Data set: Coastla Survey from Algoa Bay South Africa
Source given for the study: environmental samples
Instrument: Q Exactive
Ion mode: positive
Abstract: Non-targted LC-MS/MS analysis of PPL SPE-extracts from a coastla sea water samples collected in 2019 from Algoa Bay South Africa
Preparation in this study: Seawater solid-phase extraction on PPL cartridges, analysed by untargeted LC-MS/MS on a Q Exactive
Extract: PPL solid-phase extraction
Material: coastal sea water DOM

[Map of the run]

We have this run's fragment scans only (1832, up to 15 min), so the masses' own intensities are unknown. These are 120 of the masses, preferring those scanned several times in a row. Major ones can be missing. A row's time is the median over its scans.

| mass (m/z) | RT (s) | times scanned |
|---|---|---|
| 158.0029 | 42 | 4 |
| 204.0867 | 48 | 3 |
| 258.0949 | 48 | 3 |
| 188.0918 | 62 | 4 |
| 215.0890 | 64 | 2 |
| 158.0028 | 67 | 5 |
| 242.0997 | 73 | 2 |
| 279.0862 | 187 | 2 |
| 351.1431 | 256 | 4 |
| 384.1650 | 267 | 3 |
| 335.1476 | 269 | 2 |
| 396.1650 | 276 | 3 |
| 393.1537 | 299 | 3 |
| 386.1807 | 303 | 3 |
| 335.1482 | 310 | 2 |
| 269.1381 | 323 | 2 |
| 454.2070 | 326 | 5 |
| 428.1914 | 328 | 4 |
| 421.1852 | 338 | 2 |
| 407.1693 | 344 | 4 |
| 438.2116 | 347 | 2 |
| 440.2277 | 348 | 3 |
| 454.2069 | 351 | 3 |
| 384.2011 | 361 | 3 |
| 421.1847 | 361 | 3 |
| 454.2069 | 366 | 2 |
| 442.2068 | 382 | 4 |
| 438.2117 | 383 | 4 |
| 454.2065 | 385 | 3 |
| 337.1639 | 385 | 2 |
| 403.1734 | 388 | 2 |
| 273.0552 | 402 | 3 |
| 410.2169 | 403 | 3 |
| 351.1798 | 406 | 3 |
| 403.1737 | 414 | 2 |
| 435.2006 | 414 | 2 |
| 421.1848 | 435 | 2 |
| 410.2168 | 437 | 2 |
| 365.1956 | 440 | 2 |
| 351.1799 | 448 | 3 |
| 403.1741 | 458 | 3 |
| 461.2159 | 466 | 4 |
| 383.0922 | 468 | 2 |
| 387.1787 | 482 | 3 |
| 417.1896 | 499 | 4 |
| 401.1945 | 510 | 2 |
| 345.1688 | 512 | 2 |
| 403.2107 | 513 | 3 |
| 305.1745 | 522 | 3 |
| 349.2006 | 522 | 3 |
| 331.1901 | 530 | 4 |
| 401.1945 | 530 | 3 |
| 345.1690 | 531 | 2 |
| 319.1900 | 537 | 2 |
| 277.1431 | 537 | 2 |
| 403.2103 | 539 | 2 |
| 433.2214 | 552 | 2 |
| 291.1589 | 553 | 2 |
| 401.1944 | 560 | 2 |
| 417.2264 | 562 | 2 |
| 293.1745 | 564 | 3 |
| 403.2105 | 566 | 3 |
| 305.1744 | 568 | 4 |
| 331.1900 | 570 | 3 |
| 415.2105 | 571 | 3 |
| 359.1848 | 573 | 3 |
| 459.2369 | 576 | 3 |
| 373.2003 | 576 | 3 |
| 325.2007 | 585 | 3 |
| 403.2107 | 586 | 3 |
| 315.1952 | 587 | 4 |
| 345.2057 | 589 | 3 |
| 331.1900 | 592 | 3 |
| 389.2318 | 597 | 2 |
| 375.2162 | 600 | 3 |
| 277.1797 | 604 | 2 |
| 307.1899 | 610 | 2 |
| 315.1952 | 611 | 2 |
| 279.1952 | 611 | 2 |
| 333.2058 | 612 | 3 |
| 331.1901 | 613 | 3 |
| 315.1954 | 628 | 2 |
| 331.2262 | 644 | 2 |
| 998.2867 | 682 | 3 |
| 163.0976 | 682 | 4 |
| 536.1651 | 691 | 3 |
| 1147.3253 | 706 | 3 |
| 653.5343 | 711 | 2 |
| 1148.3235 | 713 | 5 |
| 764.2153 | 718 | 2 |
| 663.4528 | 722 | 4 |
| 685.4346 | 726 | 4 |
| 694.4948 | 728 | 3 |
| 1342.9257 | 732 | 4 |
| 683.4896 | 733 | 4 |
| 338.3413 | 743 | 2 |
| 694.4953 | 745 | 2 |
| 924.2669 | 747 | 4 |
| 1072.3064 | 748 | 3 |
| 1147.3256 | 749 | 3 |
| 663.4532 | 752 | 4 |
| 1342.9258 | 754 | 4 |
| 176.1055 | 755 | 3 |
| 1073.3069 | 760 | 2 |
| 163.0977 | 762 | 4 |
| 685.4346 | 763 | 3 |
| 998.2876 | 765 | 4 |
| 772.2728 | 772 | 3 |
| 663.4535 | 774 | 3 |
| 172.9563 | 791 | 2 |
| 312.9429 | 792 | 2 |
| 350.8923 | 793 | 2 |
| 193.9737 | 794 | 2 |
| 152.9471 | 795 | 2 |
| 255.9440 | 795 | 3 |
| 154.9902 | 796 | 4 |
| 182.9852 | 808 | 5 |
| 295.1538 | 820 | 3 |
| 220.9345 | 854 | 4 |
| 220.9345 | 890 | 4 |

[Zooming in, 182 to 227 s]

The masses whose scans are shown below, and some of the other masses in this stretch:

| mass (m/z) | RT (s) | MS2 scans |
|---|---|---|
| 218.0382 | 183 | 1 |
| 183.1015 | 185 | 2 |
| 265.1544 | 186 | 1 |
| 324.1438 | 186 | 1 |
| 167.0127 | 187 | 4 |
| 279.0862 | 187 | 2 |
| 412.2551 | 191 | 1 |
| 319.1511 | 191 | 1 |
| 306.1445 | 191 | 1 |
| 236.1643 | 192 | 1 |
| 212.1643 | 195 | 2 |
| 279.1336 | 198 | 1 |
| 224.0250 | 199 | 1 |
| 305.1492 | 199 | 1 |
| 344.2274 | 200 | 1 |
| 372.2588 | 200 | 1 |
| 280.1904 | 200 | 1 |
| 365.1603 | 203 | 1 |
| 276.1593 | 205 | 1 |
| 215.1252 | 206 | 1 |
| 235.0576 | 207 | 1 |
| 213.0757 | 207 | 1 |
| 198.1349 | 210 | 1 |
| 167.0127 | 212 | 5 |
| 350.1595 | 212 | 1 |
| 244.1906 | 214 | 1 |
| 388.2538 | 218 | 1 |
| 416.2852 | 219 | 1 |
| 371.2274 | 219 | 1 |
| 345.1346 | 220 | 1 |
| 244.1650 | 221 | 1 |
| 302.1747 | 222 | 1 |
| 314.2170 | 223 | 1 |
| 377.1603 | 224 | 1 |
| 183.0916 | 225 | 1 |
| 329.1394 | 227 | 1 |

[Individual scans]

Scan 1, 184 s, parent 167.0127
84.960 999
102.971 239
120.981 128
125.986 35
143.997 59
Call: Likely inorganic or metal-containing ion.

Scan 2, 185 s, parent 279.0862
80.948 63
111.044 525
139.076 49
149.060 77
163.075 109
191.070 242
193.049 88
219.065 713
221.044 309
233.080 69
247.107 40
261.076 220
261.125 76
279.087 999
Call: Ion formula C14H15O6+; adduct and structure open.
Assigned peaks: 279.087 = precursor; 261.076 = C14H13O5+ (loss of H2O); 221.044 = C11H9O5+ (loss of C3H6O); 219.065 = C12H11O4+ (loss of C2H4O2); 193.049 = C10H9O4+ (loss of C4H6O2); 191.070 = C11H11O3+ (loss of C3H4O3); 163.075 = C10H11O2+ (loss of C4H4O4); 149.060 = C9H9O2+ (loss of C5H6O4); 139.076 = C8H11O2+ (loss of C6H4O4); 111.044 = C6H7O2+ (loss of C8H8O4)

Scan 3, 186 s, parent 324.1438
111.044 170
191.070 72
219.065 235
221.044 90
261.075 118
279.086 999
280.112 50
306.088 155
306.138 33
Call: Tentative composition C16H22NO6+.
Assigned peaks: 279.086 = C14H15O6+ (loss of C2H7N); 221.044 = C11H9O5+ (loss of C5H13NO); 219.065 = C12H11O4+ (loss of C4H11NO2); 191.070 = C11H11O3+ (loss of C5H11NO3); 111.044 = C6H7O2+

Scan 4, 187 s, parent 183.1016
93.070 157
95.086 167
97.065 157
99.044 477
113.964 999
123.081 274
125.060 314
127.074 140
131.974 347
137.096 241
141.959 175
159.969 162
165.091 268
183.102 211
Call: Ion C10H15O3+, likely [M+H]+ of C10H14O3; structure open.
Assigned peaks: 183.102 = precursor; 165.091 = C10H13O2+ (loss of H2O); 137.096 = C9H13O+ (loss of CH2O2); 125.060 = C7H9O2+ (loss of C3H6O); 123.081 = C8H11O+ (loss of C2H4O2); 99.044 = C5H7O2+ (loss of C5H8O); 97.065 = C6H9O+ (loss of C4H6O2); 95.086 = C7H11+ (loss of C3H4O3); 93.070 = C7H9+ (loss of C3H6O3)

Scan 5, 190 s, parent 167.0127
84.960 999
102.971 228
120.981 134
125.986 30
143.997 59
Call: Likely inorganic or metal-containing ion.

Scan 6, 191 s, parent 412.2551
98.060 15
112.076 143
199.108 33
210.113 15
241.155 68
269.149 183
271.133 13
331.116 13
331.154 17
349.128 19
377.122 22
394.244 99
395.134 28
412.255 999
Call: Tentative composition C19H34N5O5+. Another ion of the same compound would help confirm this.
Assigned peaks: 412.255 = precursor; 394.244 = C19H32N5O4+ (loss of H2O); 269.149 = C13H21N2O4+ (loss of C6H13N3O); 241.155 = C12H21N2O3+ (loss of C7H13N3O2); 210.113 = C11H16NO3+; 199.108 = C9H15N2O3+; 112.076 = C6H10NO+; 98.060 = C5H8NO+

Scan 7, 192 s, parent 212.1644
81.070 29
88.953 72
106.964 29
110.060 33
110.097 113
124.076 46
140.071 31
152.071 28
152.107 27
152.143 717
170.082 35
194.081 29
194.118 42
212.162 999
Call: Neutral losses: C2H4O2 to 152.143. Candidate ion formulas, none certain: C12H22NO2+ 0.75. Under C12H22NO2+: fragment formulas: 152.143 C10H18N+, 140.071 C7H10NO2+, 124.076 C7H10NO+, 110.097 C7H12N+, 110.060 C6H8NO+, 81.070 C6H9+.

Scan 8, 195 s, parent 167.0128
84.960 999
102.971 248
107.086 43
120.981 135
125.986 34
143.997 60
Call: Likely inorganic or metal-containing ion.

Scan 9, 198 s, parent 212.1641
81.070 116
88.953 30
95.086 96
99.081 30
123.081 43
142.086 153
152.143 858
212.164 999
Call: Ion C12H22NO2+, likely [M+H]+ of C12H21NO2; structure open.
Assigned peaks: 212.164 = precursor; 152.143 = C10H18N+ (loss of C2H4O2); 142.086 = C7H12NO2+ (loss of C5H10); 123.081 = C8H11O+ (loss of C4H11NO); 95.086 = C7H11+ (loss of C5H11NO2); 81.070 = C6H9+ (loss of C6H13NO2)

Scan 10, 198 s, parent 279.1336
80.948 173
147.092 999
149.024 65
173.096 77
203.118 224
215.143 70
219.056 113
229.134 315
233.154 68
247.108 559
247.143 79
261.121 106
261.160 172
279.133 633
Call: Tentative composition C14H19N2O4+.
Assigned peaks: 279.133 = precursor; 247.108 = C13H15N2O3+ (loss of CH4O); 203.118 = C12H15N2O+ (loss of C2H4O3); 173.096 = C12H13O+ (loss of C2H6N2O3); 149.024 = C8H5O3+ (loss of C6H14N2O); 147.092 = C9H11N2+ (loss of C5H8O4)
Structure candidates for C14H18N2O4 [M+H]+, most likely first: alpha-ribazole, Cc1cc2ncn(C3OC(CO)C(O)C3O)c2cc1C, p=0.46; none of these, p=0.54

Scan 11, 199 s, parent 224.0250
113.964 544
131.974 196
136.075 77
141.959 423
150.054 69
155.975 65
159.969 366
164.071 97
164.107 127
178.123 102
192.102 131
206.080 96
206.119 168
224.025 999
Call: Likely inorganic or metal-containing ion.

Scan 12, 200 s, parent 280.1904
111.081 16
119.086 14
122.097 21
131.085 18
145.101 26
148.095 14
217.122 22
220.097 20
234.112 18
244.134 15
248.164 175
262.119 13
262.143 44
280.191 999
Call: Ion C16H26NO3+, likely [M+H]+ of C16H25NO3; structure open.
Assigned peaks: 280.191 = precursor; 248.164 = C15H22NO2+ (loss of CH4O); 217.122 = C14H17O2+; 131.085 = C10H11+ (loss of C6H15NO3); 122.097 = C8H12N+ (loss of C8H14O3); 119.086 = C9H11+ (loss of C7H15NO3); 111.081 = C7H11O+ (loss of C9H15NO2)

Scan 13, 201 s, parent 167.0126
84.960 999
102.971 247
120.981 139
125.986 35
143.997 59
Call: Likely inorganic or metal-containing ion.

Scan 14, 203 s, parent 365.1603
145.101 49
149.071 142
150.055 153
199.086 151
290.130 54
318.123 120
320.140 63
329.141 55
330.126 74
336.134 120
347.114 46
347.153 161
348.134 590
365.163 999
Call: Ion C20H21N4O3+, likely [M+H]+ of C20H20N4O3; structure open.
Assigned peaks: 365.163 = precursor; 348.134 = C20H18N3O3+ (loss of NH3); 336.134 = C19H18N3O3+ (loss of CH3N); 329.141 = C20H17N4O+ (loss of 2 H2O); 320.140 = C19H18N3O2+ (loss of CH3NO); 290.130 = C18H16N3O+ (loss of C2H5NO2); 199.086 = C12H11N2O+ (loss of C8H10N2O2); 150.055 = C8H8NO2+; 149.071 = C8H9N2O+

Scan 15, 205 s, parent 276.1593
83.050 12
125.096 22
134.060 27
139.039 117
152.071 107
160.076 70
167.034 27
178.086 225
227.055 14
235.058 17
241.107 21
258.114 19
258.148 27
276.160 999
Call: Ion formula C16H22NO3+; adduct and structure open.
Assigned peaks: 276.160 = precursor; 178.086 = C10H12NO2+ (loss of C6H10O); 160.076 = C10H10NO+ (loss of C6H12O2); 152.071 = C8H10NO2+ (loss of C8H12O); 139.039 = C7H7O3+ (loss of C9H15N); 134.060 = C8H8NO+ (loss of C8H14O2); 125.096 = C8H13O+ (loss of C8H9NO2); 83.050 = C5H7O+ (loss of C11H15NO2)

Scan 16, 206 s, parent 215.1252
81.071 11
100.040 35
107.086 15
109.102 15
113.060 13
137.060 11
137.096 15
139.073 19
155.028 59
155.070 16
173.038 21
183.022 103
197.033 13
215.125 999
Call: Ion formula C7H15N6O2+; adduct and structure open. This scan alone may not settle the call.

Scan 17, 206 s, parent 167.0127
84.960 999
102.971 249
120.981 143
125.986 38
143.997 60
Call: Likely inorganic or metal-containing ion.

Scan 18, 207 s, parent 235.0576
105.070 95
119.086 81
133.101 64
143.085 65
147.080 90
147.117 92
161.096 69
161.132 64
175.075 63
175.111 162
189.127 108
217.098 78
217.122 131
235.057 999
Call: Ion formula C10H12NaO5+; adduct and structure open. Another ion of the same compound would help confirm this.

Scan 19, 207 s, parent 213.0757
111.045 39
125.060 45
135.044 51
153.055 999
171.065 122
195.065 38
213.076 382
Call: Ion C10H13O5+, likely [M+H]+ of C10H12O5; structure open.
Assigned peaks: 213.076 = precursor; 171.065 = C8H11O4+ (loss of C2H2O); 153.055 = C8H9O3+ (loss of C2H4O2); 135.044 = C8H7O2+ (loss of C2H6O3); 125.060 = C7H9O2+ (loss of C3H4O3)
Structure candidates for C10H12O5 [M+H]+, most likely first: Asperlin, CC(=O)OC1C=CC(=O)OC1C1OC1C, p=0.24; (5-oxo-4,10-dioxatricyclo[5.2.1.02,6]decan-8-yl) acetate, CC(=O)OC1CC2OC1C1C(=O)OCC21, p=0.04; CC(=O)OC1CC2OC(=O)CC2C1C=O, p=0.03; none of these, p=0.69

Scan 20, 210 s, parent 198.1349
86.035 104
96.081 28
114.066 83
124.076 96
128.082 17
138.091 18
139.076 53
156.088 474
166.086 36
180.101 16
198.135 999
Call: Ion C8H16N5O+, likely [M+H]+ of C8H15N5O; structure open.
Assigned peaks: 198.135 = precursor; 156.088 = C5H10N5O+ (loss of C3H6); 114.066 = C4H8N3O+ (loss of C4H8N2); 96.081 = C6H10N+ (loss of C2H6N4O)
Structure candidates for C8H15N5O [M+H]+, most likely first: Atrazine-2-hydroxy, CCNc1nc(O)nc(NC(C)C)n1, p=0.19; none of these, p=0.81

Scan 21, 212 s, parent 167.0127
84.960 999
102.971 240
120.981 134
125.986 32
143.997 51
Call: Likely inorganic or metal-containing ion.

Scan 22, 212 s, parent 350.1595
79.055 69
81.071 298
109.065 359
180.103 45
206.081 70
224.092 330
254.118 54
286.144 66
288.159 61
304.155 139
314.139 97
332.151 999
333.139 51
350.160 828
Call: Ion formula C18H24NO6+; adduct and structure open.
Assigned peaks: 350.160 = precursor; 332.151 = C18H22NO5+ (loss of H2O); 314.139 = C18H20NO4+ (loss of 2 H2O); 304.155 = C17H22NO4+ (loss of CH2O2); 288.159 = C17H22NO3+ (loss of CH2O3); 286.144 = C17H20NO3+ (loss of CH2O2 + H2O); 254.118 = C16H16NO2+; 224.092 = C11H14NO4+ (loss of C7H10O2); 206.081 = C11H12NO3+ (loss of C7H12O3); 180.103 = C10H14NO2+ (loss of C8H10O4); 109.065 = C7H9O+; 81.071 = C6H9+; 79.055 = C6H7+

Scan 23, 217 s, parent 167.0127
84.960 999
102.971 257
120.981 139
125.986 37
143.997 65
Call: Likely inorganic or metal-containing ion.

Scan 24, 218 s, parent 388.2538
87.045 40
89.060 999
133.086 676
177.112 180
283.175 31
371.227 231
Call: C16H34O9, seen as [M+NH4]+; assigned to Octaethylene glycol, OCCOCCOCCOCCOCCOCCOCCOCCO.
Assigned peaks: 371.227 = C16H35O9+ (loss of NH3); 177.112 = C8H17O4+; 89.060 = C4H9O2+; 87.045 = C4H7O2+
Structure candidates for C16H34O9 [M+NH4]+, most likely first: Octaethylene glycol, OCCOCCOCCOCCOCCOCCOCCOCCO, p=0.91; none of these, p=0.09

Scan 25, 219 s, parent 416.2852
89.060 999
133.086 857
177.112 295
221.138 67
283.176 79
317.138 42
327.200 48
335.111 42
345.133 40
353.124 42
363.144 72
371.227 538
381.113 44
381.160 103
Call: Ion C18H42NO9+, likely [M+NH4]+ of C18H38O9; structure open. Likely class: Organooxygen compounds.
Assigned peaks: 371.227 = C16H35O9+ (loss of C2H7N); 283.176 = C12H27O7+ (loss of C6H15NO2); 221.138 = C10H21O5+; 177.112 = C8H17O4+; 89.060 = C4H9O2+
Structure candidates for C18H38O9 [M+NH4]+, most likely first: 3,6,9,12,15,18,21,24-octaoxahexacosan-1-ol, CCOCCOCCOCCOCCOCCOCCOCCOCCO, p=0.41; none of these, p=0.59

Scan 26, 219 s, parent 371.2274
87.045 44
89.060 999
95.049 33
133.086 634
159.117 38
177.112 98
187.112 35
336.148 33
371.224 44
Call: Appears at about the same time as scan 24, and the two masses fit one molecule, C16H34O9, as [M+NH4]+ there and [M+H]+ here. Likely Octaethylene glycol, OCCOCCOCCOCCOCCOCCOCCOCCO (C16H34O9, [M+H]+).
Assigned peaks: 371.224 = precursor; 177.112 = C8H17O4+ (loss of C8H18O5); 89.060 = C4H9O2+; 87.045 = C4H7O2+
Structure candidates for C16H34O9 [M+H]+, most likely first: Octaethylene glycol, OCCOCCOCCOCCOCCOCCOCCOCCO, p=0.90; none of these, p=0.10

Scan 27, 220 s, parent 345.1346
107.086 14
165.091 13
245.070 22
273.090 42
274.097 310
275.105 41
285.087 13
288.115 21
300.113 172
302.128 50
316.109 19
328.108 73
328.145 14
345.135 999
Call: Ion C20H17N4O2+, likely [M+H]+ of C20H16N4O2; structure open.
Assigned peaks: 345.135 = precursor; 328.108 = C20H14N3O2+ (loss of NH3); 316.109 = C19H14N3O2+ (loss of CH3N); 300.113 = C19H14N3O+ (loss of CH3NO); 275.105 = C17H13N3O+•; 274.097 = C17H12N3O+ (loss of C3H5NO); 273.090 = C17H11N3O+•; 245.070 = C16H9N2O+ (loss of C4H8N2O); 107.086 = C8H11+

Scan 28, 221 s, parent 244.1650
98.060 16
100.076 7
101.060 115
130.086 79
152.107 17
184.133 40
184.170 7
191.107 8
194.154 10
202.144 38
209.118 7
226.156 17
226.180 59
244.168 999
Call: Neutral losses: H2O to 226.156. Small ions: 152.107 C9H14NO+, 130.086 C6H12NO2+, 101.060 C5H9O2+, 100.076 C5H10NO+, 98.060 C5H8NO+.

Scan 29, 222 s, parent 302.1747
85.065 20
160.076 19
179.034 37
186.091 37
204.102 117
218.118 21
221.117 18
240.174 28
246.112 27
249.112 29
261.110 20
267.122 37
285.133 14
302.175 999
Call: Ion formula C18H24NO3+; adduct and structure open.
Assigned peaks: 302.175 = precursor; 240.174 = C17H22N+ (loss of CH2O3); 221.117 = C13H17O3+ (loss of C5H7N); 218.118 = C13H16NO2+ (loss of C5H8O); 204.102 = C12H14NO2+ (loss of C6H10O); 186.091 = C12H12NO+ (loss of C6H12O2); 160.076 = C10H10NO+ (loss of C8H14O2); 85.065 = C5H9O+

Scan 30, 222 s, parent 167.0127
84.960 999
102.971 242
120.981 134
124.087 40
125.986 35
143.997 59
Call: Likely inorganic or metal-containing ion.

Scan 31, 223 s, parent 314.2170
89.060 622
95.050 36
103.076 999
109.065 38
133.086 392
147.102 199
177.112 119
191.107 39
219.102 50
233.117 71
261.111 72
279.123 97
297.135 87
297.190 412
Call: Ion C13H32NO7+, likely [M+NH4]+ of C13H28O7; structure open.
Assigned peaks: 297.190 = C13H29O7+ (loss of NH3); 147.102 = C7H15O3+; 103.076 = C5H11O2+; 89.060 = C4H9O2+
Structure candidates for C13H28O7 [M+NH4]+, most likely first: hexaethylene glycol monomethyl ether, COCCOCCOCCOCCOCCOCCO, p=0.46; none of these, p=0.54

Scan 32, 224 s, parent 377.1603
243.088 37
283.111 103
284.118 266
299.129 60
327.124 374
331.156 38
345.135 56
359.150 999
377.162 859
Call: Neutral losses: H2O to 359.150. Candidate ion formulas, none certain: C21H21N4O3+ 0.88. Top candidate: [M+H]+ of C21H20N4O3. Under C21H21N4O3+: assigned product ions: 359.150 C21H19N4O2+, 345.135 C20H17N4O2+, 327.124 C20H15N4O+, 299.129 C19H15N4+, 284.118 C19H14N3+.

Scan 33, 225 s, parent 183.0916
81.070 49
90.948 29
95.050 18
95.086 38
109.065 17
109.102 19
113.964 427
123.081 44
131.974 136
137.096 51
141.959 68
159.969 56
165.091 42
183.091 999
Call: Small ions: 81.070 C6H9+.

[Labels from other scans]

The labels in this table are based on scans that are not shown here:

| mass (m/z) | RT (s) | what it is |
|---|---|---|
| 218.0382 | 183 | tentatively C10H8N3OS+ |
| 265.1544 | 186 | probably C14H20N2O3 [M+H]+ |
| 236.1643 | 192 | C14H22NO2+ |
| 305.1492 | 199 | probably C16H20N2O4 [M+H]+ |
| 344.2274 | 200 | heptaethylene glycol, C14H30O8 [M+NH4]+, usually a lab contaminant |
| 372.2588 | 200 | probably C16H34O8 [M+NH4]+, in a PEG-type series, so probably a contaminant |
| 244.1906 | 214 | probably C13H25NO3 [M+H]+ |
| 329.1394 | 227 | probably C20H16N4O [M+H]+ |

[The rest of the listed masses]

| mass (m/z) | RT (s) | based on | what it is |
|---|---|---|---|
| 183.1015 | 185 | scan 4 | probably C10H14O3 [M+H]+ |
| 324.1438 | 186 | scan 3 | tentatively C16H22NO6+ |
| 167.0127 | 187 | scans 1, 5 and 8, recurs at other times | probably an inorganic or metal-containing ion (perhaps background, or a peak's tail) |
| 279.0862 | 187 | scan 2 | C14H15O6+ |
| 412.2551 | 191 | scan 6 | tentatively C19H34N5O5+ |
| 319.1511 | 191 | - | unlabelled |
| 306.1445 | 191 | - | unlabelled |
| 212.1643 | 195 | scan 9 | probably C12H21NO2 [M+H]+ |
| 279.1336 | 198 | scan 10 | tentatively C14H19N2O4+ |
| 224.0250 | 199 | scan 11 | probably an inorganic or metal-containing ion |
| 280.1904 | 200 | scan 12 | probably C16H25NO3 [M+H]+ |
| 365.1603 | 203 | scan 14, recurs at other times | probably C20H20N4O3 [M+H]+ (perhaps background, or a peak's tail) |
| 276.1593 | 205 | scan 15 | C16H22NO3+ |
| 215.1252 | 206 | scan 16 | probably C7H15N6O2+ |
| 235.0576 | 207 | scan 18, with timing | probably [M+Na]+ of the molecule that gives 213.0757 (C10H12O5) |
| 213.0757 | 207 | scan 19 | probably C10H12O5 [M+H]+ |
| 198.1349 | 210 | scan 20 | probably C8H15N5O [M+H]+ |
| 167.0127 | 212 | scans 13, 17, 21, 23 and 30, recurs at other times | probably an inorganic or metal-containing ion (perhaps background, or a peak's tail) |
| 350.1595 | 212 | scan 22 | C18H24NO6+ |
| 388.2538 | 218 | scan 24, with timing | probably [M+NH4]+ of the molecule that gives 371.2274 (likely Octaethylene glycol), usually a lab contaminant |
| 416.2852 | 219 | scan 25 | probably C18H38O9 [M+NH4]+, in a PEG-type series, so probably a contaminant |
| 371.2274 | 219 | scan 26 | likely Octaethylene glycol, C16H34O9 [M+H]+, usually a lab contaminant |
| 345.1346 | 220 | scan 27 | probably C20H16N4O2 [M+H]+ |
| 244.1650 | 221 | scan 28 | unlabelled |
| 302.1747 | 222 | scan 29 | C18H24NO3+ |
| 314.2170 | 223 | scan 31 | probably C13H28O7 [M+NH4]+ |
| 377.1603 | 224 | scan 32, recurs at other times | unlabelled (perhaps background, or a peak's tail) |
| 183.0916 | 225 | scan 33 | unlabelled |

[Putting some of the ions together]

- At 207 s, 2 masses probably come from one molecule, C10H12O5: 213.0757 [M+H]+ and 235.0576 [M+Na]+.
- At 219 s, 2 masses probably come from one molecule, likely Octaethylene glycol (C16H34O9), usually a lab contaminant: 371.2274 [M+H]+ and 388.2538 [M+NH4]+.